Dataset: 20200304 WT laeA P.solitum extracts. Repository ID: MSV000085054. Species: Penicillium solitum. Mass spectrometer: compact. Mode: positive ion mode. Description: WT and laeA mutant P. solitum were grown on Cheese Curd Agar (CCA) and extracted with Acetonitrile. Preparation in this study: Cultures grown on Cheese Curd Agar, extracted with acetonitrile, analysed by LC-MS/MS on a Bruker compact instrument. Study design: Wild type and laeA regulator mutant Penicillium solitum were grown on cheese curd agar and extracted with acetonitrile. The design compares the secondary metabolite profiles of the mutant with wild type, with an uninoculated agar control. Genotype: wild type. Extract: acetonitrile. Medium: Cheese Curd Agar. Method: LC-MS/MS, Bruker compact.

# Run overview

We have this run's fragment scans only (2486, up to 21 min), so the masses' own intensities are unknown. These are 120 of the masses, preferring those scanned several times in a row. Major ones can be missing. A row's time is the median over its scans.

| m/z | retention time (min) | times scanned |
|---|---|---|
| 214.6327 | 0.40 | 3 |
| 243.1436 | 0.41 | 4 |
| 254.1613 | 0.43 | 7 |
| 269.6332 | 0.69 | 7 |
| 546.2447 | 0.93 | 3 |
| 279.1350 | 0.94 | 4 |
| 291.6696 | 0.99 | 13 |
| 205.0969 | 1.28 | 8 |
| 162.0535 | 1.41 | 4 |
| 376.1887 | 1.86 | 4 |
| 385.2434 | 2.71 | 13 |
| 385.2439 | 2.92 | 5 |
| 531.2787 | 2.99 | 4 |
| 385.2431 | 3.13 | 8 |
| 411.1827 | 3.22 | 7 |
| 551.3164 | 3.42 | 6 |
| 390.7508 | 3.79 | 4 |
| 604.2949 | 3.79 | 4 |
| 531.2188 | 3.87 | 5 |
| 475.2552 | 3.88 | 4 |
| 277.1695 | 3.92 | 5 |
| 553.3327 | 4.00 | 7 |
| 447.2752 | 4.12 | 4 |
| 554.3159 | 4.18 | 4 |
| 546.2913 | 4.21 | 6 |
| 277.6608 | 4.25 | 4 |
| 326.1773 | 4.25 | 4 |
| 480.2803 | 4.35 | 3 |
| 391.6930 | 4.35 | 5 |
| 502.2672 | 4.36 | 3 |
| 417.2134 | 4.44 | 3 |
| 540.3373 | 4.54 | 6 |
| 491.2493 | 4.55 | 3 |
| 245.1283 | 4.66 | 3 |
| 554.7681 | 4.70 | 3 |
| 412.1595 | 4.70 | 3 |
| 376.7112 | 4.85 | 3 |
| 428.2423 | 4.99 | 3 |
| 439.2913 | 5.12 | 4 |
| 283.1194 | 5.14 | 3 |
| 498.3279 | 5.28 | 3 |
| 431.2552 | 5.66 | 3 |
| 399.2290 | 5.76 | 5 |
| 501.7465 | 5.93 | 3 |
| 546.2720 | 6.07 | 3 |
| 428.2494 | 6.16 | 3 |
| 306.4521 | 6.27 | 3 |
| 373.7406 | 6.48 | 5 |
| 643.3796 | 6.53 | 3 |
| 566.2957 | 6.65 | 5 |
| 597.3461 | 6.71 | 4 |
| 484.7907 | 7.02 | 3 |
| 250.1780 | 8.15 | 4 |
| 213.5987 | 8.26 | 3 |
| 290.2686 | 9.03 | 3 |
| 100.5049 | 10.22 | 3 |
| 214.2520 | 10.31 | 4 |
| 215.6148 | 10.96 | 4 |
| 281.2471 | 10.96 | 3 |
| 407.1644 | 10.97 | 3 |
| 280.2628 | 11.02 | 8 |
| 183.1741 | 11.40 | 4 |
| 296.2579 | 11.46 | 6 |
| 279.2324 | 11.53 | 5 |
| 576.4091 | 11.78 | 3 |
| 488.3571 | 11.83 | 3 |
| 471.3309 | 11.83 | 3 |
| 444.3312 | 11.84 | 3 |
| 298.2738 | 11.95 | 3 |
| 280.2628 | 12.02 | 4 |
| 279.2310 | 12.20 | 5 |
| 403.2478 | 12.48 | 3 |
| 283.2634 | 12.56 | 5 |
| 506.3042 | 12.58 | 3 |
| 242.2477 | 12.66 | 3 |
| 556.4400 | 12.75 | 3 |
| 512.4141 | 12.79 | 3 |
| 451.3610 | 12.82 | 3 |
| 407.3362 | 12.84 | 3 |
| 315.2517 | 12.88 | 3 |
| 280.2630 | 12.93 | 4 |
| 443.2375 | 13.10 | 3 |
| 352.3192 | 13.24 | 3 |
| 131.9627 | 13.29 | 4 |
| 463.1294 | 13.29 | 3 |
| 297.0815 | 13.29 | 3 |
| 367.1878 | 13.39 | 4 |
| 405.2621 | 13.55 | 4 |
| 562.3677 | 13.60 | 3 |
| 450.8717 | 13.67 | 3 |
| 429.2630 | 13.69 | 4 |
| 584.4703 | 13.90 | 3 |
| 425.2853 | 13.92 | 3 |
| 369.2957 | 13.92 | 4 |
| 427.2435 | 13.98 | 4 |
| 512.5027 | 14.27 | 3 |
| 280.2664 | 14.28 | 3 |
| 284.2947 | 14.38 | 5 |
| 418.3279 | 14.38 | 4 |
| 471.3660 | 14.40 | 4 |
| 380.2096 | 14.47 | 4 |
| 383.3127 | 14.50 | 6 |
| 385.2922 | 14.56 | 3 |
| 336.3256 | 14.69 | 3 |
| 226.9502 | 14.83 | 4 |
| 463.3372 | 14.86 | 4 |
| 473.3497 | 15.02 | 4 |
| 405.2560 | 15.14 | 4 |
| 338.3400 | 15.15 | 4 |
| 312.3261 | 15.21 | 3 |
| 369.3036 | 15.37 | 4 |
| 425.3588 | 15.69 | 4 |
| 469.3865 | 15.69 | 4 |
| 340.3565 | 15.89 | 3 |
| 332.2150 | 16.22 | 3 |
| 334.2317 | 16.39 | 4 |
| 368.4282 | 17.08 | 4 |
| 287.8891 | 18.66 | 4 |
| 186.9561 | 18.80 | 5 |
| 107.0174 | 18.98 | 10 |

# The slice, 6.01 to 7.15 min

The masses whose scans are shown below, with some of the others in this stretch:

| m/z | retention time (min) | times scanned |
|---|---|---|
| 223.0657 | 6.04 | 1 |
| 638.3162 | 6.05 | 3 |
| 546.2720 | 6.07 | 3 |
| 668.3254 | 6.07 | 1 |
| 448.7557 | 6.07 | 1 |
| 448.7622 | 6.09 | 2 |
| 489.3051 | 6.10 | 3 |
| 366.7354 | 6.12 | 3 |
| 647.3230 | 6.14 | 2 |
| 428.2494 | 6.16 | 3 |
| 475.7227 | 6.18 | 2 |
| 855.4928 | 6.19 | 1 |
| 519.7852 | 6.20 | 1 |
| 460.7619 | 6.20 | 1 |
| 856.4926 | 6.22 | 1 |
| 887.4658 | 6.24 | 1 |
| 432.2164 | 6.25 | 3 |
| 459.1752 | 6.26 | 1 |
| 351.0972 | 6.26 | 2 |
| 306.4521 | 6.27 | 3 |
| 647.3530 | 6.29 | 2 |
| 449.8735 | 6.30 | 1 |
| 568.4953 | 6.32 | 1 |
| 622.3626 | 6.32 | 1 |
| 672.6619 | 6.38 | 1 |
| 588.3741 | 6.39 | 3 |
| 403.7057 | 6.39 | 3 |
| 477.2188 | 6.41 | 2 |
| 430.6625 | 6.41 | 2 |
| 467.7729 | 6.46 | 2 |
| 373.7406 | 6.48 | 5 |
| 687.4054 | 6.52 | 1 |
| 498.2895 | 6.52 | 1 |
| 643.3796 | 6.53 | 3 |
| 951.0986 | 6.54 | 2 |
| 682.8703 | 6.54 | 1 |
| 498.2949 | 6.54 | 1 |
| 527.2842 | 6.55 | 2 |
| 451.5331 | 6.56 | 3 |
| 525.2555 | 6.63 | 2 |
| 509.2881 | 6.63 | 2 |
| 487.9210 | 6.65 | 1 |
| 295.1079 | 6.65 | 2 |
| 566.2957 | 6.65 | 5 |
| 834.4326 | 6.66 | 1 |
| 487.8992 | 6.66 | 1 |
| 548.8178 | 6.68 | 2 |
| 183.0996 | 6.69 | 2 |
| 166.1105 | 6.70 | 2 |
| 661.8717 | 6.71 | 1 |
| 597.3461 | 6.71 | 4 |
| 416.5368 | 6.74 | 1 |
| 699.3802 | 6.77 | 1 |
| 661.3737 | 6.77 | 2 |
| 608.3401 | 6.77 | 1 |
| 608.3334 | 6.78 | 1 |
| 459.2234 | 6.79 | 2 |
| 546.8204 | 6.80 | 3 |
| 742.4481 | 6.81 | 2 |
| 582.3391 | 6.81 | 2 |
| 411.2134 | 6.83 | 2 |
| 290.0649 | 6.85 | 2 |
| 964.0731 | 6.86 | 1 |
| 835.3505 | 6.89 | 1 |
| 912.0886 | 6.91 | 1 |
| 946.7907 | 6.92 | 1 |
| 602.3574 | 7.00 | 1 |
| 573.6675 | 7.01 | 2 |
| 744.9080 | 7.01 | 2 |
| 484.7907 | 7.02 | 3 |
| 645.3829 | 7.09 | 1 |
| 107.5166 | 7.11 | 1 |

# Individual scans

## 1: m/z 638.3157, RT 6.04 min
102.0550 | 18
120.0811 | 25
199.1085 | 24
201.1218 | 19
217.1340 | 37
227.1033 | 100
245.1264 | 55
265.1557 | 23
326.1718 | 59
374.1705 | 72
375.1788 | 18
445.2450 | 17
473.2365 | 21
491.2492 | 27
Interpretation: C33H44N5O8+; most likely C33H43N5O8 as [M+H]+. No structure assigned.
Peak assignments:
102.0550: C4H8NO2+
120.0811: C8H10N+
199.1085: C9H15N2O3+
217.1340: C13H17N2O+
227.1033: C10H15N2O4+
Chance of each structure for C33H43N5O8 [M+H]+:
CC(C)C(NC(=O)C(CCC(=O)O)NC(=O)C1CCCN1C(=O)C(N)Cc1ccccc1)C(=O)NC(Cc1ccccc1)C(=O)O (in silico), p=0.22
none of these, p=0.78

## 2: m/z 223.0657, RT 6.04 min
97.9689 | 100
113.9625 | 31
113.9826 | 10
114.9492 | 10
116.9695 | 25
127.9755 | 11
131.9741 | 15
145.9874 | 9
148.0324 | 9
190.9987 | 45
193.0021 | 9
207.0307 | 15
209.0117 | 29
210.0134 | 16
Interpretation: Likely iron adduct ion: FeC10H17NO+. This scan alone may not settle the call.

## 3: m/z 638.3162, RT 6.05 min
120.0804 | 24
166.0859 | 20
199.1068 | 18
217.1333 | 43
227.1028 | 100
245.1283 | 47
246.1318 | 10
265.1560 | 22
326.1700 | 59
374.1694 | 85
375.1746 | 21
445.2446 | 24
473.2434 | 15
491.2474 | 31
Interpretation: C33H44N5O8+; most likely C33H43N5O8 as [M+H]+. No structure assigned.
Peak assignments:
120.0804: C8H10N+
166.0859: C9H12NO2+
199.1068: C9H15N2O3+
217.1333: C13H17N2O+
227.1028: C10H15N2O4+
245.1283: C14H17N2O2+
Chance of each structure for C33H43N5O8 [M+H]+:
CC(C)C(NC(=O)C(CCC(=O)O)NC(=O)C1CCCN1C(=O)C(N)Cc1ccccc1)C(=O)NC(Cc1ccccc1)C(=O)O (in silico), p=0.22
none of these, p=0.78

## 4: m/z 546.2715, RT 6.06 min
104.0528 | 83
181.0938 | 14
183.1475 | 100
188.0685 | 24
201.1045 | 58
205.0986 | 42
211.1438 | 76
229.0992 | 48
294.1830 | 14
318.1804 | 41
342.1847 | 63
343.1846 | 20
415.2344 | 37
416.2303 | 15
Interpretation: C27H40N5O5S+; most likely C27H39N5O5S as [M+H]+. No structure assigned.
Peak assignments:
104.0528: C4H10NS+
181.0938: C4H13N4O4+
211.1438: C11H19N2O2+
343.1846: C20H27N2OS+
Chance of each structure for C27H39N5O5S [M+H]+:
CSCCC(N)C(=O)N1CCCC1C(=O)NC(CC(C)C)C(=O)NC(Cc1c[nH]c2ccccc12)C(=O)O (in silico), p=0.15
CCC(C)C(NC(=O)C1CCCN1C(=O)C(N)CCSC)C(=O)NC(Cc1c[nH]c2ccccc12)C(=O)O (in silico), p=0.07
none of these, p=0.78

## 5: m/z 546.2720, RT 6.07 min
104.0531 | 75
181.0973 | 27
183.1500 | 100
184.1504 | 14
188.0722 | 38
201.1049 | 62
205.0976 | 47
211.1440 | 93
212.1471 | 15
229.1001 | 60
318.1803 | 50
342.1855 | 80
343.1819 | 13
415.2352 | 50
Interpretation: C27H40N5O5S+; most likely C27H39N5O5S as [M+H]+. No structure assigned.
Peak assignments:
104.0531: C4H10NS+
181.0973: C9H13N2O2+
183.1500: C10H19N2O+
201.1049: C9H17N2OS+
205.0976: C11H13N2O2+
211.1440: C11H19N2O2+
Chance of each structure for C27H39N5O5S [M+H]+:
CSCCC(N)C(=O)N1CCCC1C(=O)NC(CC(C)C)C(=O)NC(Cc1c[nH]c2ccccc12)C(=O)O (in silico), p=0.15
CCC(C)C(NC(=O)C1CCCN1C(=O)C(N)CCSC)C(=O)NC(Cc1c[nH]c2ccccc12)C(=O)O (in silico), p=0.07
none of these, p=0.78

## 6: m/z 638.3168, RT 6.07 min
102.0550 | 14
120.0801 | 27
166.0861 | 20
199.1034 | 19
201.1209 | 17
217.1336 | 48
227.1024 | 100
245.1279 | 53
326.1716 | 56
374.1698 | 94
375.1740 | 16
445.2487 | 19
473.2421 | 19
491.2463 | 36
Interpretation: C33H44N5O8+; most likely C33H43N5O8 as [M+H]+. No structure assigned.
Peak assignments:
102.0550: C4H8NO2+
120.0801: C8H10N+
166.0861: C9H12NO2+
199.1034: C4H15N4O5+
217.1336: C13H17N2O+
227.1024: C10H15N2O4+
245.1279: C14H17N2O2+
Chance of each structure for C33H43N5O8 [M+H]+:
CC(C)C(NC(=O)C(CCC(=O)O)NC(=O)C1CCCN1C(=O)C(N)Cc1ccccc1)C(=O)NC(Cc1ccccc1)C(=O)O (in silico), p=0.22
none of these, p=0.78

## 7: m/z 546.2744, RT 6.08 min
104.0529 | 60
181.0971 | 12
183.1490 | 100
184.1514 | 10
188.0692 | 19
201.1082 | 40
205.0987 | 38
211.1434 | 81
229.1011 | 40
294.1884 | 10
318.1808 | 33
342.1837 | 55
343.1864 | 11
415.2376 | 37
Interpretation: C27H40N5O5S+; most likely C27H39N5O5S as [M+H]+. No structure assigned.
Peak assignments:
104.0529: C4H10NS+
181.0971: C9H13N2O2+
183.1490: C10H19N2O+
211.1434: C11H19N2O2+
Chance of each structure for C27H39N5O5S [M+H]+:
CSCCC(N)C(=O)N1CCCC1C(=O)NC(CC(C)C)C(=O)NC(Cc1c[nH]c2ccccc12)C(=O)O (in silico), p=0.15
CCC(C)C(NC(=O)C1CCCN1C(=O)C(N)CCSC)C(=O)NC(Cc1c[nH]c2ccccc12)C(=O)O (in silico), p=0.07
none of these, p=0.78

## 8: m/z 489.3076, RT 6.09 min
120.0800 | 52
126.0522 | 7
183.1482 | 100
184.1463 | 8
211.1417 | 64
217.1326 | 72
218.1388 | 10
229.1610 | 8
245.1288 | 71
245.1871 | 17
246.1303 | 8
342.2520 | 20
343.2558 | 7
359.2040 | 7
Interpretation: C26H41N4O5+; most likely C26H40N4O5 as [M+H]+. No structure assigned.
Peak assignments:
120.0800: C8H10N+
183.1482: C10H19N2O+
217.1326: C13H17N2O+
229.1610: C16H21O+
245.1288: C14H17N2O2+
342.2520: C21H32N3O+
Chance of each structure for C26H40N4O5 [M+H]+:
CCC(C)C(NC(=O)C(CC(C)C)NC(=O)C1CCCN1C(=O)C(N)Cc1ccccc1)C(=O)O (in silico), p=0.05
CC(C)CC(NC(=O)C(CC(C)C)NC(=O)C1CCCN1C(=O)C(N)Cc1ccccc1)C(=O)O (in silico), p=0.04
CC(C)CC(N)C(=O)N1CCCC1C(=O)NC(Cc1ccccc1)C(=O)NC(CC(C)C)C(=O)O (in silico), p=0.03
none of these, p=0.88

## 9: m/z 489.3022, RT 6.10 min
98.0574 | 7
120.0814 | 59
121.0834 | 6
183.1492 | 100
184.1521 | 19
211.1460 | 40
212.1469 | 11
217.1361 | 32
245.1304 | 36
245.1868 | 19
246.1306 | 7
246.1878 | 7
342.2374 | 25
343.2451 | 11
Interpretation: Ion formula probably C26H41N4O5+. This scan alone may not settle the call.
Peak assignments:
120.0814: C8H10N+
183.1492: C10H19N2O+
217.1361: C13H17N2O+
245.1868: C12H25N2O3+
246.1306: C18H16N+
342.2374: C17H32N3O4+
343.2451: C19H35O5+

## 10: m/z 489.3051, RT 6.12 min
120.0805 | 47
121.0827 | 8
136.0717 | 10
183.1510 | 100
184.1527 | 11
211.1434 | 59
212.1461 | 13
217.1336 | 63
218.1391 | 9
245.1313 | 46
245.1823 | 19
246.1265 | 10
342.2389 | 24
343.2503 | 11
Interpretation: Ion formula probably C26H41N4O5+. This scan alone may not settle the call.
Peak assignments:
120.0805: C8H10N+
136.0717: C3H10N3O3+
183.1510: C10H19N2O+
211.1434: C11H19N2O2+
217.1336: C13H17N2O+
343.2503: C20H31N4O+

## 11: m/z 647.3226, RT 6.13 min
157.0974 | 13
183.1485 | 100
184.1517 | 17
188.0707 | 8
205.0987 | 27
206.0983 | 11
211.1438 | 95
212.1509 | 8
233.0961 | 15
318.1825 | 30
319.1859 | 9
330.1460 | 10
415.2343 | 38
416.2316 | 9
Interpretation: C31H47N6O7S+; most likely C31H46N6O7S as [M+H]+. No structure assigned.
Peak assignments:
157.0974: C7H13N2O2+
183.1485: C10H19N2O+
188.0707: C11H10NO2+
211.1438: C11H19N2O2+
212.1509: C9H18N5O+

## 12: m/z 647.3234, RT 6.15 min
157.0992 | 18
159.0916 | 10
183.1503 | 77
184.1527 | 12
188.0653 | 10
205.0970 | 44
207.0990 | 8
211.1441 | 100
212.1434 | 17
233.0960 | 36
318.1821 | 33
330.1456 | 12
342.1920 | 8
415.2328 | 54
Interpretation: C31H47N6O7S+; most likely C31H46N6O7S as [M+H]+. No structure assigned.
Peak assignments:
159.0916: C10H11N2+
183.1503: C10H19N2O+
205.0970: C11H13N2O2+
211.1441: C11H19N2O2+
212.1434: C15H18N+

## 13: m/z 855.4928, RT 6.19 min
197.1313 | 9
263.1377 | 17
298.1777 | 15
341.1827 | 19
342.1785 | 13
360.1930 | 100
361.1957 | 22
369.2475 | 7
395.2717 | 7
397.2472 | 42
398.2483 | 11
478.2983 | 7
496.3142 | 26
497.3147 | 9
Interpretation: [M+H]+ of C43H66N8O10; a weak lead is CC(C)C(NC(=O)C(NC(=O)C1CCCN1C(=O)C(N)C(C)O)C(C)C)C(=O)NC(C(=O)N1CCCC1C(=O)N1CCCC1C(=O)NC(Cc1ccccc1)C(=O)O)C(C)C or something close to it.
Peak assignments:
197.1313: C15H17+

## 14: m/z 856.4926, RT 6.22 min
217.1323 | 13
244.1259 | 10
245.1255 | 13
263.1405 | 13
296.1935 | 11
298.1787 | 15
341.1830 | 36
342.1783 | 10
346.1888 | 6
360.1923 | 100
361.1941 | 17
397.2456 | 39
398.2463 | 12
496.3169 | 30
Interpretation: Ion formula probably C43H67N8O10+. What was isolated is the M+1 isotope of that ion.

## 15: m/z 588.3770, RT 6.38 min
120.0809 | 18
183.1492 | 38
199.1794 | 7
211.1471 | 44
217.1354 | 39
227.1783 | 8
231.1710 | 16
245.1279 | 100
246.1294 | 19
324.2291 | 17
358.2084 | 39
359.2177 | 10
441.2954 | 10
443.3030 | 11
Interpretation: C31H50N5O6+; most likely C31H49N5O6 as [M+H]+. No structure assigned.
Peak assignments:
120.0809: C8H10N+
183.1492: C10H19N2O+
199.1794: C11H23N2O+
211.1471: C16H19+
217.1354: C13H17N2O+
227.1783: C17H23+
231.1710: C11H23N2O3+
245.1279: C14H17N2O2+
Chance of each structure for C31H49N5O6 [M+H]+:
CCC(C)C(NC(=O)C(NC(=O)C1CCCN1C(=O)C(N)Cc1ccccc1)C(C)CC)C(=O)NC(C(=O)O)C(C)C, p=0.15
CCC(C)C(NC(=O)C1CCCN1C(=O)C(N)Cc1ccccc1)C(=O)NC(CC(C)C)C(=O)NC(C(=O)O)C(C)C, p=0.04
none of these, p=0.81

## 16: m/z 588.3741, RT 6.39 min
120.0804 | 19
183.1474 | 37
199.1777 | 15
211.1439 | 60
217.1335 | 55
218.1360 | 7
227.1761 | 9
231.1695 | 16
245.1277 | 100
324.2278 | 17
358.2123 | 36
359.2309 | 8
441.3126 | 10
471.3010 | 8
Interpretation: C31H50N5O6+; most likely C31H49N5O6 as [M+H]+. No structure assigned.
Peak assignments:
120.0804: C8H10N+
211.1439: C11H19N2O2+
217.1335: C13H17N2O+
227.1761: C12H23N2O2+
231.1695: C11H23N2O3+
245.1277: C14H17N2O2+
471.3010: C26H39N4O4+
Chance of each structure for C31H49N5O6 [M+H]+:
CCC(C)C(NC(=O)C(NC(=O)C1CCCN1C(=O)C(N)Cc1ccccc1)C(C)CC)C(=O)NC(C(=O)O)C(C)C, p=0.15
CCC(C)C(NC(=O)C1CCCN1C(=O)C(N)Cc1ccccc1)C(=O)NC(CC(C)C)C(=O)NC(C(=O)O)C(C)C, p=0.04
none of these, p=0.81

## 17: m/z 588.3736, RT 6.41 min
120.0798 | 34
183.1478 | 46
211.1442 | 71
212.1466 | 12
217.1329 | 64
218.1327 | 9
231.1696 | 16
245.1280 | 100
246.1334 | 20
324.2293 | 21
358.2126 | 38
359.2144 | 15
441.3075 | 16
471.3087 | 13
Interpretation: C31H50N5O6+; most likely C31H49N5O6 as [M+H]+. No structure assigned. Likely class: Polypeptides.
Peak assignments:
120.0798: C8H10N+
211.1442: C11H19N2O2+
217.1329: C13H17N2O+
231.1696: C11H23N2O3+
245.1280: C14H17N2O2+
Chance of each structure for C31H49N5O6 [M+H]+:
CCC(C)C(NC(=O)C(NC(=O)C1CCCN1C(=O)C(N)Cc1ccccc1)C(C)CC)C(=O)NC(C(=O)O)C(C)C, p=0.15
CCC(C)C(NC(=O)C1CCCN1C(=O)C(N)Cc1ccccc1)C(=O)NC(CC(C)C)C(=O)NC(C(=O)O)C(C)C, p=0.04
none of these, p=0.81

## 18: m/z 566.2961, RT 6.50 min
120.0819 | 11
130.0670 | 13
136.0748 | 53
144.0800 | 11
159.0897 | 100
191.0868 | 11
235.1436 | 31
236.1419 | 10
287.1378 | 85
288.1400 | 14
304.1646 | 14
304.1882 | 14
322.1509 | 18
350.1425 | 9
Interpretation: C30H40N5O6+; most likely C30H39N5O6 as [M+H]+. No structure assigned.
Peak assignments:
120.0819: C8H10N+
130.0670: C9H8N+
136.0748: C8H10NO+
144.0800: C10H10N+
191.0868: C15H11+
235.1436: C13H19N2O2+
322.1509: C14H20N5O4+
Chance of each structure for C30H39N5O6 [M+H]+:
CC(C)C(N)C(=O)NC(Cc1ccc(O)cc1)C(=O)NC(Cc1c[nH]c2ccccc12)C(=O)NC(C(=O)O)C(C)C (in silico), p=0.19
none of these, p=0.81

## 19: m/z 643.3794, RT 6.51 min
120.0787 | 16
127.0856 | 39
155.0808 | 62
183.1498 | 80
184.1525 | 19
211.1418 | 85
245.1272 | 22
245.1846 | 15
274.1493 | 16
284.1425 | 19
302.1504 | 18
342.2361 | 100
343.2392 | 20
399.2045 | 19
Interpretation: C33H51N6O7+; most likely C33H50N6O7 as [M+H]+. No structure assigned. Likely class: Polypeptides.
Peak assignments:
127.0856: C6H11N2O+
155.0808: C7H11N2O2+
183.1498: C10H19N2O+
245.1846: C12H25N2O3+
274.1493: C10H20N5O4+
302.1504: C16H20N3O3+
399.2045: C21H27N4O4+
Chance of each structure for C33H50N6O7 [M+H]+:
CCC(C)C(NC(=O)C(NC(=O)C1CCCN1C(=O)C(Cc1ccccc1)NC(=O)C1CCCN1C(=O)CN)C(C)CC)C(=O)O, p=0.09
CCC(C)C(NC(=O)C1CCCN1C(=O)C(Cc1ccccc1)NC(=O)C1CCCN1C(=O)CN)C(=O)NC(CC(C)C)C(=O)O, p=0.03
none of these, p=0.88

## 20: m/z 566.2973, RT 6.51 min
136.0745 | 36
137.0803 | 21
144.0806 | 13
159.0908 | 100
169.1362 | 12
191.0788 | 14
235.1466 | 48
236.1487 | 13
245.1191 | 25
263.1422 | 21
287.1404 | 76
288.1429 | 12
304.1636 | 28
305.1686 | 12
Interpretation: C30H40N5O6+; most likely C30H39N5O6 as [M+H]+. No structure assigned. This scan alone may not settle the call.
Peak assignments:
137.0803: C5H13O4+
144.0806: C10H10N+
159.0908: C10H11N2+
245.1191: C15H17O3+
Chance of each structure for C30H39N5O6 [M+H]+:
CC(C)C(N)C(=O)NC(Cc1ccc(O)cc1)C(=O)NC(Cc1c[nH]c2ccccc12)C(=O)NC(C(=O)O)C(C)C (in silico), p=0.17
none of these, p=0.83

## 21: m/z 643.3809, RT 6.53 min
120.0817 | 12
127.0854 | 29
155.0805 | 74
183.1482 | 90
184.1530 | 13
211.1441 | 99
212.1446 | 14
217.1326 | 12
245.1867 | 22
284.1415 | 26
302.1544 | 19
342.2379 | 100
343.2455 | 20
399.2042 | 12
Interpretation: C33H51N6O7+; most likely C33H50N6O7 as [M+H]+. No structure assigned.
Peak assignments:
120.0817: C8H10N+
155.0805: C7H11N2O2+
183.1482: C10H19N2O+
211.1441: C11H19N2O2+
217.1326: C13H17N2O+
245.1867: C12H25N2O3+
302.1544: C21H20NO+
399.2042: C21H27N4O4+
Chance of each structure for C33H50N6O7 [M+H]+:
CCC(C)C(NC(=O)C(NC(=O)C1CCCN1C(=O)C(Cc1ccccc1)NC(=O)C1CCCN1C(=O)CN)C(C)CC)C(=O)O, p=0.09
CCC(C)C(NC(=O)C1CCCN1C(=O)C(Cc1ccccc1)NC(=O)C1CCCN1C(=O)CN)C(=O)NC(CC(C)C)C(=O)O, p=0.03
none of these, p=0.88

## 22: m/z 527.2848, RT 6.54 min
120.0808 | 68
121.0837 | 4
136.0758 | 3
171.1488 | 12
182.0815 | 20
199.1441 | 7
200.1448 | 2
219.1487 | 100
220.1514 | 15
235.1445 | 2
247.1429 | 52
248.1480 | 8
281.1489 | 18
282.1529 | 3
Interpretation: [M+H]+ of C28H38N4O6; a weak lead is Bilaid B, CC(C)C(NC(=O)C(N)Cc1ccccc1)C(=O)NC(C(=O)NC(Cc1ccc(O)cc1)C(=O)O)C(C)C or something close to it. Likely class: Carboxylic acids and derivatives.
Peak assignments:
120.0808: C8H10N+
171.1488: C9H19N2O+
182.0815: C9H12NO3+
199.1441: C10H19N2O2+
219.1487: C13H19N2O+

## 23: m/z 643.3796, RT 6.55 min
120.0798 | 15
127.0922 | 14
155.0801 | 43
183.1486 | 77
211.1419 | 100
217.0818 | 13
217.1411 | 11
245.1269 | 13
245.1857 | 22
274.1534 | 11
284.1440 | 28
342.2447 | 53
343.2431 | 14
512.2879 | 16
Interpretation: C33H51N6O7+; most likely C33H50N6O7 as [M+H]+. No structure assigned. This scan alone may not settle the call.
Peak assignments:
120.0798: C8H10N+
183.1486: C10H19N2O+
245.1857: C12H25N2O3+
342.2447: C22H32NO2+

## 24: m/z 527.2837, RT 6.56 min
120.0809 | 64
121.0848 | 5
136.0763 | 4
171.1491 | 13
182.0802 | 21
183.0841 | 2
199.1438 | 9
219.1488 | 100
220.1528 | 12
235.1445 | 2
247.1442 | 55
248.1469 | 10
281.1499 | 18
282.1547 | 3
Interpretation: [M+H]+ of C28H38N4O6; a weak lead is Bilaid B, CC(C)C(NC(=O)C(N)Cc1ccccc1)C(=O)NC(C(=O)NC(Cc1ccc(O)cc1)C(=O)O)C(C)C or something close to it.
Peak assignments:
120.0809: C8H10N+
136.0763: C8H10NO+
171.1491: C9H19N2O+
182.0802: C9H12NO3+
199.1438: C10H19N2O2+
219.1488: C13H19N2O+
247.1442: C14H19N2O2+
281.1499: C14H21N2O4+

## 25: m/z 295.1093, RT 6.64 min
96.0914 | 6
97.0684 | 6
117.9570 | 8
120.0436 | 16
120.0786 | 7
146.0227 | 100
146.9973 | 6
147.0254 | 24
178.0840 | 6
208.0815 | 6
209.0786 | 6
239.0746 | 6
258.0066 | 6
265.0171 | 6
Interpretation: [M+H]+ of C17H14N2O3, probably cyclopenin, CN1C(=O)c2ccccc2N=C(O)C12OC2c1ccccc1. Likely class: Benzodiazepines.
Peak assignments:
120.0436: C7H6NO+
Chance of each structure for C17H14N2O3 [M+H]+:
cyclopenin, CN1C(=O)c2ccccc2N=C(O)C12OC2c1ccccc1, p=0.85
none of these, p=0.15

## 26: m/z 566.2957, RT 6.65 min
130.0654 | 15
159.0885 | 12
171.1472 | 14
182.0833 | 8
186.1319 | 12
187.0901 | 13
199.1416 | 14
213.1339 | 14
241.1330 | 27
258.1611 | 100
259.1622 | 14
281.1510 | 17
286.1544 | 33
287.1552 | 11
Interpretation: [M+H]+ of C30H39N5O6; a weak lead is Psegynamide C, CC(C)C(NC(=O)C(N)Cc1c[nH]c2ccccc12)C(=O)NC(C(=O)NC(Cc1ccc(O)cc1)C(=O)O)C(C)C or something close to it.
Peak assignments:
130.0654: C9H8N+
159.0885: C5H11N4O2+
213.1339: C9H17N4O2+
241.1330: C15H17N2O+
258.1611: C15H20N3O+
Chance of each structure for C30H39N5O6 [M+H]+:
Psegynamide C, CC(C)C(NC(=O)C(N)Cc1c[nH]c2ccccc12)C(=O)NC(C(=O)NC(Cc1ccc(O)cc1)C(=O)O)C(C)C, p=0.35
none of these, p=0.65

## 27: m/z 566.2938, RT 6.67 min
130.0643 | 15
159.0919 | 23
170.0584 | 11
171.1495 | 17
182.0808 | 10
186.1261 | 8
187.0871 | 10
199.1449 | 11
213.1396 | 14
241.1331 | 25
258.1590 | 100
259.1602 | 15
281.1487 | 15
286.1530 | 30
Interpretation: [M+H]+ of C30H39N5O6; a weak lead is Psegynamide C, CC(C)C(NC(=O)C(N)Cc1c[nH]c2ccccc12)C(=O)NC(C(=O)NC(Cc1ccc(O)cc1)C(=O)O)C(C)C or something close to it. This scan alone may not settle the call.
Peak assignments:
130.0643: C9H8N+
159.0919: C10H11N2+
171.1495: C9H19N2O+
182.0808: C9H12NO3+
186.1261: C13H16N+
187.0871: C11H11N2O+
199.1449: C10H19N2O2+
213.1396: C14H17N2+
241.1331: C15H17N2O+
Chance of each structure for C30H39N5O6 [M+H]+:
Psegynamide C, CC(C)C(NC(=O)C(N)Cc1c[nH]c2ccccc12)C(=O)NC(C(=O)NC(Cc1ccc(O)cc1)C(=O)O)C(C)C, p=0.31
none of these, p=0.69

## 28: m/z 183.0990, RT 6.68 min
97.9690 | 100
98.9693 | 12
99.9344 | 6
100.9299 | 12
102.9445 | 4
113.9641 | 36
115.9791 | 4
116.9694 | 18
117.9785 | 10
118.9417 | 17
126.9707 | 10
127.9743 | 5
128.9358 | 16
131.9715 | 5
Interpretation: Likely inorganic or metal-containing ion.

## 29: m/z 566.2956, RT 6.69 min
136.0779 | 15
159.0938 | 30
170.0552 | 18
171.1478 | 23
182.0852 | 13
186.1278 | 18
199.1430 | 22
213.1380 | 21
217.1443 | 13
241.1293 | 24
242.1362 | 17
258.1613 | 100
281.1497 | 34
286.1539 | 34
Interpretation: [M+H]+ of C30H39N5O6; a weak lead is Psegynamide C, CC(C)C(NC(=O)C(N)Cc1c[nH]c2ccccc12)C(=O)NC(C(=O)NC(Cc1ccc(O)cc1)C(=O)O)C(C)C or something close to it. This scan alone may not settle the call.
Peak assignments:
170.0552: C6H8N3O3+
186.1278: C13H16N+
199.1430: C10H19N2O2+
213.1380: C14H17N2+
241.1293: C10H17N4O3+
258.1613: C15H20N3O+
281.1497: C14H21N2O4+
Chance of each structure for C30H39N5O6 [M+H]+:
Psegynamide C, CC(C)C(NC(=O)C(N)Cc1c[nH]c2ccccc12)C(=O)NC(C(=O)NC(Cc1ccc(O)cc1)C(=O)O)C(C)C, p=0.31
none of these, p=0.69

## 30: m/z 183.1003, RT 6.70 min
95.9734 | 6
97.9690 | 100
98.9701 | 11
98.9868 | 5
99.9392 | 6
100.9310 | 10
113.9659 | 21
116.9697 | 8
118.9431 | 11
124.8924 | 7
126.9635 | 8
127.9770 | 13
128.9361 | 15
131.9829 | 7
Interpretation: Likely inorganic or metal-containing ion. This scan alone may not settle the call.

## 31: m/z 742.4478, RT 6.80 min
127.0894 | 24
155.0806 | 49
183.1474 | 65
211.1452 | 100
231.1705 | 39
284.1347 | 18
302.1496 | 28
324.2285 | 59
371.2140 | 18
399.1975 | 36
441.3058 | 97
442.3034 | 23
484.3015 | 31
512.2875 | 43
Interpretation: [M+H]+ of C38H59N7O8; a weak lead is CCC(C)C(NC(=O)C1CCCN1C(=O)C(Cc1ccccc1)NC(=O)C1CCCN1C(=O)CN)C(=O)NC(CC(C)C)C(=O)NC(C(=O)O)C(C)C or something close to it.
Peak assignments:
155.0806: C7H11N2O2+
211.1452: C11H19N2O2+
231.1705: C11H23N2O3+

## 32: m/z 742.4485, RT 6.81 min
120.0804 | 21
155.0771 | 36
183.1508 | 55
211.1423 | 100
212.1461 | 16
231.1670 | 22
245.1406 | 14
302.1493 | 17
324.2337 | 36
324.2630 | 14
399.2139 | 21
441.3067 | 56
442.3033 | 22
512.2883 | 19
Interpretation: C38H60N7O8+; most likely C38H59N7O8 as [M+H]+. No structure assigned. This scan alone may not settle the call.
Peak assignments:
120.0804: C8H10N+
183.1508: C10H19N2O+
Chance of each structure for C38H59N7O8 [M+H]+:
CCC(C)C(NC(=O)C(NC(=O)C1CCCN1C(=O)C(Cc1ccccc1)NC(=O)C1CCCN1C(=O)CN)C(C)CC)C(=O)NC(C(=O)O)C(C)C, p=0.21
CCC(C)C(NC(=O)C1CCCN1C(=O)C(Cc1ccccc1)NC(=O)C1CCCN1C(=O)CN)C(=O)NC(CC(C)C)C(=O)NC(C(=O)O)C(C)C, p=0.18
none of these, p=0.61

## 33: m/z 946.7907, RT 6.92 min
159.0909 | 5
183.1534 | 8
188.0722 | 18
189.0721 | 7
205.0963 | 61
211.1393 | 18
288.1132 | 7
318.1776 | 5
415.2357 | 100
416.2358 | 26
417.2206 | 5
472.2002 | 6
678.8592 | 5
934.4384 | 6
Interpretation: Ion formula probably C61H104NO6+.
Peak assignments:
188.0722: C11H10NO2+
189.0721: C15H9+
416.2358: C31H30N+
417.2206: C31H29O+

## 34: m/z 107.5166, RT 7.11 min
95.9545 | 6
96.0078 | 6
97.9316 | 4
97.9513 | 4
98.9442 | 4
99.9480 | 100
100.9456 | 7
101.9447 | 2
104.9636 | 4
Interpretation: Likely inorganic or metal-containing ion.

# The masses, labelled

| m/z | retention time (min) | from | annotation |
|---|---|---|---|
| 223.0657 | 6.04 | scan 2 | probably an iron adduct ion |
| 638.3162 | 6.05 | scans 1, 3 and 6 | probably C33H43N5O8 [M+H]+ |
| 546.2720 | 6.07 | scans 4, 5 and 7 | probably C27H39N5O5S [M+H]+ |
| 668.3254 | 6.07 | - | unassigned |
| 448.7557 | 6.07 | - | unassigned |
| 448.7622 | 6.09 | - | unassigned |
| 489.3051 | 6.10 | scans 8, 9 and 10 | probably C26H40N4O5 [M+H]+ |
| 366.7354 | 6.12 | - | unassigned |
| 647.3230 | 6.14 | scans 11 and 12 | probably C31H46N6O7S [M+H]+ |
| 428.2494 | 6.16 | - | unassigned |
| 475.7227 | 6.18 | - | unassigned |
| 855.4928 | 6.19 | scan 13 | tentatively CC(C)C(NC(=O)C(NC(=O)C1CCCN1C(=O)C(N)C(C)O)C(C)C)C(=O)NC(C(=O)N1CCCC1C(=O)N1CCCC1C(=O)NC(Cc1ccccc1)C(=O)O)C(C)C or an isomer, C43H66N8O10 [M+H]+ |
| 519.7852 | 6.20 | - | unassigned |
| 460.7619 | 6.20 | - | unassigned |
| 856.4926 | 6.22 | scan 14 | perhaps an isotope peak of C43H67N8O10+ |
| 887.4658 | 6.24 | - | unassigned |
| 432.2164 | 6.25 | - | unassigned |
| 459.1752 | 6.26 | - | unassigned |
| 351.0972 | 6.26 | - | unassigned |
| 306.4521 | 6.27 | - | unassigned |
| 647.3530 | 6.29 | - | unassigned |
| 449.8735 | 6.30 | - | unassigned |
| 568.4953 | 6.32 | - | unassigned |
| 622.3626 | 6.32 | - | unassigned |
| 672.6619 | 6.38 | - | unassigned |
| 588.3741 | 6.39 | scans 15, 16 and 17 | probably C31H49N5O6 [M+H]+ |
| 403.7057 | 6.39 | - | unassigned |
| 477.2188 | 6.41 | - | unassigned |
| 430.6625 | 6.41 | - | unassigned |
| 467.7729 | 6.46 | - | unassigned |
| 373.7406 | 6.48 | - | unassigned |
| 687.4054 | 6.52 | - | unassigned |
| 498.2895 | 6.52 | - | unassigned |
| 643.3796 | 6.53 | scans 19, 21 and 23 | probably C33H50N6O7 [M+H]+ |
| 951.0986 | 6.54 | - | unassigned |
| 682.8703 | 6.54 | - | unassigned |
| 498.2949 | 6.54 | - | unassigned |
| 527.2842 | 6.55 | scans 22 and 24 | tentatively Bilaid B or an isomer, C28H38N4O6 [M+H]+ |
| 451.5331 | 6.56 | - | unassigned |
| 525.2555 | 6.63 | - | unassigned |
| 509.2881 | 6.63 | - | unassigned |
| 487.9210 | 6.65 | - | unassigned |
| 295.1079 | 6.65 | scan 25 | likely cyclopenin, C17H14N2O3 [M+H]+ |
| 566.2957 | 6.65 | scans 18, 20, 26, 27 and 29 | tentatively Psegynamide C or an isomer, C30H39N5O6 [M+H]+ |
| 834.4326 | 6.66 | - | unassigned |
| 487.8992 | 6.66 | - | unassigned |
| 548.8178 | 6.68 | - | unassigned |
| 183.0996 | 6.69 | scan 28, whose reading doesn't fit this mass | unassigned |
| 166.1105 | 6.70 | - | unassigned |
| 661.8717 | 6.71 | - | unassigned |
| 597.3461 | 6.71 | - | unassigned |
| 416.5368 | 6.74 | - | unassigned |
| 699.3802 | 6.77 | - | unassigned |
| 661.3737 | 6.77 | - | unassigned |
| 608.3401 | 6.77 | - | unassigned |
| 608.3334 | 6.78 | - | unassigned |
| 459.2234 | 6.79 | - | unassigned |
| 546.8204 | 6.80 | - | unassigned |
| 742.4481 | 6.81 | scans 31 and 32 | tentatively CCC(C)C(NC(=O)C1CCCN1C(=O)C(Cc1ccccc1)NC(=O)C1CCCN1C(=O)CN)C(=O)NC(CC(C)C)C(=O)NC(C(=O)O)C(C)C or an isomer, C38H59N7O8 [M+H]+ |
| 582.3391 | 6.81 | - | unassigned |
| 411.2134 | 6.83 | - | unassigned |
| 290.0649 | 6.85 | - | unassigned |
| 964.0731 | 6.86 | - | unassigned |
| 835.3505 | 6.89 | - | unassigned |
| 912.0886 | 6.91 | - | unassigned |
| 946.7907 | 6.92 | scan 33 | tentatively C61H104NO6+ |
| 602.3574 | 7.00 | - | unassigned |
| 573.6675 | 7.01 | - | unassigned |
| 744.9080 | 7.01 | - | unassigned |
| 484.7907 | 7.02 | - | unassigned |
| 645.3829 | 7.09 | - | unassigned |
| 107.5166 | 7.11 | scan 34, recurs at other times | probably an inorganic or metal-containing ion (perhaps background, or a peak's tail) |